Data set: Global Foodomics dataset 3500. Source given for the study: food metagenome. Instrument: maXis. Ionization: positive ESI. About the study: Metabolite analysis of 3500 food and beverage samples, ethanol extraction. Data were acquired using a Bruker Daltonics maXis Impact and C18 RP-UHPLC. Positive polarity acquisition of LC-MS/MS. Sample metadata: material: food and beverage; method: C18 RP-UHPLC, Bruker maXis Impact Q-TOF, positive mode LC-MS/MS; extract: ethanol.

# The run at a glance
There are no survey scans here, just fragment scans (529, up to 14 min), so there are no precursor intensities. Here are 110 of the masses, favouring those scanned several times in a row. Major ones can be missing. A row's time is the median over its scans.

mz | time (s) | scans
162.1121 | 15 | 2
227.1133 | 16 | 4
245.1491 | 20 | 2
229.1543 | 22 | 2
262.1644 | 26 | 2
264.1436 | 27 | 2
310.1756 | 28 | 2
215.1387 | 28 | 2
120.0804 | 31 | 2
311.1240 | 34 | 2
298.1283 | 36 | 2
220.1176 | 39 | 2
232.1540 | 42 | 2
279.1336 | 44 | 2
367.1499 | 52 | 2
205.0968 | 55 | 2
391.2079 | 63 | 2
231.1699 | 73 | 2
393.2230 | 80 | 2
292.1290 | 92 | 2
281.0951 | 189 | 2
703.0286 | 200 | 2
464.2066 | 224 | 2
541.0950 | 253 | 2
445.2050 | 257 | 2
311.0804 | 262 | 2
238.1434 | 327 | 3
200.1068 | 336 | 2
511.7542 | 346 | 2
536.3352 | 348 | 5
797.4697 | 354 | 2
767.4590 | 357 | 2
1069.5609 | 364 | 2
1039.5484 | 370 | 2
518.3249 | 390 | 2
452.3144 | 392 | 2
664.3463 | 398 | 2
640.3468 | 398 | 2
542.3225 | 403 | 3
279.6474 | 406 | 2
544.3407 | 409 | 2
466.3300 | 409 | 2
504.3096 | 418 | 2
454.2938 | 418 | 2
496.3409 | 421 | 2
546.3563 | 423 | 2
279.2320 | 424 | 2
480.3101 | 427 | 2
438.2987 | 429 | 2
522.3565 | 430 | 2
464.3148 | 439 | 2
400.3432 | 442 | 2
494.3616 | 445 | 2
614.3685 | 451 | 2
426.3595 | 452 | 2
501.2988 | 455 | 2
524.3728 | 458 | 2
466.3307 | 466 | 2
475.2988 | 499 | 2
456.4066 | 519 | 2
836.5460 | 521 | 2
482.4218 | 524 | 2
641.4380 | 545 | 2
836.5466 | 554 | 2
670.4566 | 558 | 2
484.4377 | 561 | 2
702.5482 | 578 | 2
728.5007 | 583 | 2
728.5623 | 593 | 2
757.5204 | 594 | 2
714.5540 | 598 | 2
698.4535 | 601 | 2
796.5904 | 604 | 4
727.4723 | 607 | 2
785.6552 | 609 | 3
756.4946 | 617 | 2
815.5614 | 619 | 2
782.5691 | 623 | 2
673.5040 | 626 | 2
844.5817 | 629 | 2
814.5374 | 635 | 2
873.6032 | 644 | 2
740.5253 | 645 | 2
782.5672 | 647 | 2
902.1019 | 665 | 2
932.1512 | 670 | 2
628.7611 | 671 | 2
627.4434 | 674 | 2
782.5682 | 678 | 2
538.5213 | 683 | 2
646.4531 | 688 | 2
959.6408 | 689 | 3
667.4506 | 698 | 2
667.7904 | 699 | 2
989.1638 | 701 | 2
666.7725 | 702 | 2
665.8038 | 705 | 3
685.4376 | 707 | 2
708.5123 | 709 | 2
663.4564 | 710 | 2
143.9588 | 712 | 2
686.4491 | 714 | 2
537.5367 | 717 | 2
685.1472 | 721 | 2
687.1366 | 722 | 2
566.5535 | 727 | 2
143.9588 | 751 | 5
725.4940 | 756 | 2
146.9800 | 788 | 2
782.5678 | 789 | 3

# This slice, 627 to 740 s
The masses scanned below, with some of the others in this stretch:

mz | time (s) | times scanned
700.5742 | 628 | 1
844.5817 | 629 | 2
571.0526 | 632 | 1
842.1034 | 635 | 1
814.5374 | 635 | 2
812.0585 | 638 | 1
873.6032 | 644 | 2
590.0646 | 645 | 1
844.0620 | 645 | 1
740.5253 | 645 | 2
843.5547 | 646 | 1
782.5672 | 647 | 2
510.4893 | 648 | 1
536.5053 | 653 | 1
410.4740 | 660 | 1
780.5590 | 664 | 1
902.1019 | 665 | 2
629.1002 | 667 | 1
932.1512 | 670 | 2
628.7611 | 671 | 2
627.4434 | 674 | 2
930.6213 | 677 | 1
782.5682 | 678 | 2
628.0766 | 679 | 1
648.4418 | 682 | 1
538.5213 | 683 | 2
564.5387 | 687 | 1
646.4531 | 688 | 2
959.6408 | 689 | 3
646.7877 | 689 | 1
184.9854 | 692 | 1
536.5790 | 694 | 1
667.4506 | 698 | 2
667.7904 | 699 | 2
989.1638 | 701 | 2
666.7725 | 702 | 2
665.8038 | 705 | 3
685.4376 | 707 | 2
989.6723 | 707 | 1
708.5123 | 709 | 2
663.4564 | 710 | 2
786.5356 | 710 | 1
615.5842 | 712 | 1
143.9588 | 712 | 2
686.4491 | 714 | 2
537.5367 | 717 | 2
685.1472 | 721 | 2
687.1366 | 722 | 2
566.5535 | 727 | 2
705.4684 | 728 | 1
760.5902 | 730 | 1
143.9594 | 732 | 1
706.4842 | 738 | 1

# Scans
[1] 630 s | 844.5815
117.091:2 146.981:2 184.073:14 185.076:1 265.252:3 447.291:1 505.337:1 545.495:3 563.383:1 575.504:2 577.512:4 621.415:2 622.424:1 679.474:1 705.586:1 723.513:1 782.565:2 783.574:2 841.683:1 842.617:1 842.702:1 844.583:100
Ion formula probably C47H84NNaO8P+. Another ion of the same compound would help confirm this. (p = 0.74).
Peak assignments: 844.583 = precursor | 545.495 = C36H65O3+ | 146.981 = C2H5NaO4P+ | 117.091 = C6H13O2+

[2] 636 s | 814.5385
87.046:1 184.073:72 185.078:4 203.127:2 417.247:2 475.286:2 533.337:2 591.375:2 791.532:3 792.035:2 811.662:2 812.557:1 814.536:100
The ion is C47H77NO8P+. (p = 0.96). Likely class: Glycerophospholipids. This scan alone may not settle the call.
Peak assignments: 814.536 = precursor | 184.073 = C5H15NO4P+

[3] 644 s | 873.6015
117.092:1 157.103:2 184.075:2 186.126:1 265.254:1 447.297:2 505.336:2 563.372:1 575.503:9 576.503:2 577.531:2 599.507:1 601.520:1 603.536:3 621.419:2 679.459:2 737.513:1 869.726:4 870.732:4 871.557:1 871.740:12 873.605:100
By mass alone: 117.092 C6H13O2+. No confident formula. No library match.

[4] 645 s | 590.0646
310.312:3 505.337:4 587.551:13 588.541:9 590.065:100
Likely inorganic or metal-containing ion. This scan alone may not settle the call. (p = 0.78)

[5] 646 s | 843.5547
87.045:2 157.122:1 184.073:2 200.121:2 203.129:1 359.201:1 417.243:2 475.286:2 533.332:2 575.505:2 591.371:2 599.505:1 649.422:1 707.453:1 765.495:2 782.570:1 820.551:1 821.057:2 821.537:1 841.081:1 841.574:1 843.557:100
By mass alone: 87.045 C4H7O2+. No confident formula. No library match.

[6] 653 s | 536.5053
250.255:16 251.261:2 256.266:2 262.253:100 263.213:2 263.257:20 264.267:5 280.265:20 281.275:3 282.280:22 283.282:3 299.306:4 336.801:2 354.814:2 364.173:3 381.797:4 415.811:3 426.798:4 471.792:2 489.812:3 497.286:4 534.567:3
Tentatively the lipid Cer 34:2;O2 (C34H65NO3, [M+H]+). (p = 0.53).
Peak assignments: 282.280 = C18H36NO+ | 280.265 = C18H34NO+ | 264.267 = C18H34N+ | 262.253 = C18H32N+ | 250.255 = C17H32N+

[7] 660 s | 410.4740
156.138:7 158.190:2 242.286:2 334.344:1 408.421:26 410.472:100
Ion formula probably C28H60N+. This scan alone may not settle the call.

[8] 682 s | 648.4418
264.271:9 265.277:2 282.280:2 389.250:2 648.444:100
Ion formula probably C39H63NNaO3S+. This scan alone may not settle the call. (p = 0.70).
Peak assignments: 648.444 = precursor | 282.280 = C18H36NO+ | 264.271 = C18H34N+

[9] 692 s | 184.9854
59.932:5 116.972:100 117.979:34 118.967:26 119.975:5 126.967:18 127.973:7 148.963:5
Likely inorganic or metal-containing ion. (p = 0.80)

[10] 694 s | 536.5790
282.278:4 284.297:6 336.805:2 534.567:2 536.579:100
Ion formula probably C36H74NO+. This scan alone may not settle the call.

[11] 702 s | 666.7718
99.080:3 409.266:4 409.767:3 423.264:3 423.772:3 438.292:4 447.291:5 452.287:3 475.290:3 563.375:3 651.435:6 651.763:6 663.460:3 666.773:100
Likely inorganic or metal-containing ion. This scan alone may not settle the call. (p = 0.75)

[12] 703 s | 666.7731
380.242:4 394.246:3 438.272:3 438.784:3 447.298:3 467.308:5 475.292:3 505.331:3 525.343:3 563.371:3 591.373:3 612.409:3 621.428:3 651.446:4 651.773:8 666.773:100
Likely inorganic or metal-containing ion. This scan alone may not settle the call. (p = 0.69)

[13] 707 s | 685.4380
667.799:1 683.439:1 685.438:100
The ion is C42H63NaO4P+. Another ion of the same compound would help confirm this.

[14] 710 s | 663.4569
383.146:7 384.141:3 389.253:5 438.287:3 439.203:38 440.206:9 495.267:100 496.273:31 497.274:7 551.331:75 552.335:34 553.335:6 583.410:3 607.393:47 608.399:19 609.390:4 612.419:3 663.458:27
[M+H]+, C42H63O4P, CC(C)(C)c1ccc(OP(=O)(Oc2ccc(C(C)(C)C)cc2C(C)(C)C)Oc2ccc(C(C)(C)C)cc2C(C)(C)C)c(C(C)(C)C)c1, Tris(2,4-di-tert-butylphenyl)phosphate [level 2] No standard was run, so an isomer is possible.
Peak assignments: 663.458 = precursor | 607.393 = C38H56O4P+ (loss of C4H8) | 551.331 = C34H48O4P+ (loss of C8H16) | 495.267 = C30H40O4P+ (loss of C12H24) | 439.203 = C26H32O4P+

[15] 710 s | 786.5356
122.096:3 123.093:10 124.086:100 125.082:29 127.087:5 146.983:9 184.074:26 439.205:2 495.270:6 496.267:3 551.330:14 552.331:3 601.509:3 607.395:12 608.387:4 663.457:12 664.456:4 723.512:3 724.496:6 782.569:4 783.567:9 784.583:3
Ion formula probably C42H77NO10P+. This scan alone may not settle the call.

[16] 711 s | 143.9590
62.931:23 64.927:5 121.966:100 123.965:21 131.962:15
Likely inorganic or metal-containing ion. (p = 0.80)

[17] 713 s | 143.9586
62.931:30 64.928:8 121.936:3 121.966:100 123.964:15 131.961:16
Likely inorganic or metal-containing ion. (p = 0.80)

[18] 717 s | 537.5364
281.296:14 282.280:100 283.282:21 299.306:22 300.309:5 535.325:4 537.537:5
Tentatively N-[2-(hexadecanoylamino)ethyl]hexadecanamide, CCCCCCCCCCCCCCCC(=O)NCCNC(=O)CCCCCCCCCCCCCCC or a related isomer (C34H68N2O2, [M+H]+). (p = 0.68). Likely class: Fatty Acyls.
Peak assignments: 537.537 = precursor | 299.306 = C18H39N2O+ | 282.280 = C18H36NO+ | 281.296 = C18H37N2+

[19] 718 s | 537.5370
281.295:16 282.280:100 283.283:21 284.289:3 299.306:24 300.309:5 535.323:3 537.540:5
Tentatively N-[2-(hexadecanoylamino)ethyl]hexadecanamide, CCCCCCCCCCCCCCCC(=O)NCCNC(=O)CCCCCCCCCCCCCCC or a related isomer (C34H68N2O2, [M+H]+). (p = 0.68). Likely class: Fatty Acyls.
Peak assignments: 537.540 = precursor | 299.306 = C18H39N2O+ | 282.280 = C18H36NO+ | 281.295 = C18H37N2+

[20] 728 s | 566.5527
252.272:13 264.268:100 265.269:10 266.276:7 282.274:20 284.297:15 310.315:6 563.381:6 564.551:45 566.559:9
Tentatively the lipid Cer 36:1;O2 (C36H71NO3, [M+H]+). This scan alone may not settle the call. (p = 0.61).
Peak assignments: 284.297 = C18H38NO+ | 264.268 = C18H34N+

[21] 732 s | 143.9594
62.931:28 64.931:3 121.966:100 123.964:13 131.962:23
Likely inorganic or metal-containing ion. (p = 0.80)

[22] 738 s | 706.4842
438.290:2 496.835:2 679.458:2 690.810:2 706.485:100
Ion formula probably C40H69NO7P+. This scan alone may not settle the call.

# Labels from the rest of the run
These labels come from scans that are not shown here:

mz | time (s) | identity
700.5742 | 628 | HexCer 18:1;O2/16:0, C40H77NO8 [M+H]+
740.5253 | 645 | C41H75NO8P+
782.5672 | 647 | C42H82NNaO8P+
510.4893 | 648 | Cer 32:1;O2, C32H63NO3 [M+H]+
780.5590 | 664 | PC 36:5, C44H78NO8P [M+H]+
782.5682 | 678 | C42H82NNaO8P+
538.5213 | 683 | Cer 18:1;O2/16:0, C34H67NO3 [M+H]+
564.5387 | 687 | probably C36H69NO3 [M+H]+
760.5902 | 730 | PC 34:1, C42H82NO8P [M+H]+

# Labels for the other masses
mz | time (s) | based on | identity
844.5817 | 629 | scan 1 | tentatively C47H84NNaO8P+
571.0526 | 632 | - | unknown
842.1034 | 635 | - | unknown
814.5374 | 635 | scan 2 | probably C47H77NO8P+
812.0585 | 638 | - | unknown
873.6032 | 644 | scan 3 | unknown
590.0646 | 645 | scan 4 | probably an inorganic or metal-containing ion
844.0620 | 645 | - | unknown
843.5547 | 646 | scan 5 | unknown
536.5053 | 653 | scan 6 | tentatively Cer 34:2;O2, C34H65NO3 [M+H]+
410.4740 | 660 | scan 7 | tentatively C28H60N+
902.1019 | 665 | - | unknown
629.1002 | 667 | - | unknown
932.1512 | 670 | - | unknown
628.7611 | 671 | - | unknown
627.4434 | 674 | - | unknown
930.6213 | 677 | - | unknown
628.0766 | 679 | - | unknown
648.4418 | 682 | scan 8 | tentatively C39H63NNaO3S+
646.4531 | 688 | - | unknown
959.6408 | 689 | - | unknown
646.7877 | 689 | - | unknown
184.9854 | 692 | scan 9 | probably an inorganic or metal-containing ion
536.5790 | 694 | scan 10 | tentatively C36H74NO+
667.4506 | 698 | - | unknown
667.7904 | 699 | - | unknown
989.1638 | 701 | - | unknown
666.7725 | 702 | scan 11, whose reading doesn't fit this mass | unknown
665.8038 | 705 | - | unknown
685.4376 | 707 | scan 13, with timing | probably [M+Na]+ of the molecule that gives 663.4564 (putatively Tris(2,4-di-tert-butylphenyl)phosphate), usually a lab contaminant
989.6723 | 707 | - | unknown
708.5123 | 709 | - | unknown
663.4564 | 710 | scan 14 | putatively Tris(2,4-di-tert-butylphenyl)phosphate, C42H63O4P [M+H]+, usually a lab contaminant
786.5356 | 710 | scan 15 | tentatively C42H77NO10P+
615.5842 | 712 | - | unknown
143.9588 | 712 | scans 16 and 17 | probably an inorganic or metal-containing ion
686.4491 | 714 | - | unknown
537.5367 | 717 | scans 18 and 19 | tentatively N-[2-(hexadecanoylamino)ethyl]hexadecanamide or an isomer, C34H68N2O2 [M+H]+, usually a lab contaminant
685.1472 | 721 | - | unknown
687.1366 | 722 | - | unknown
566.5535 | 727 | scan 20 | tentatively Cer 36:1;O2, C36H71NO3 [M+H]+
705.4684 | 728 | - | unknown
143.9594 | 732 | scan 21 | probably an inorganic or metal-containing ion
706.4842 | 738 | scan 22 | tentatively C40H69NO7P+

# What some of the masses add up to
- At 710 s, 2 masses probably come from one molecule, putatively Tris(2,4-di-tert-butylphenyl)phosphate (C42H63O4P), usually a lab contaminant: 663.4564 [M+H]+ and 685.4376 [M+Na]+.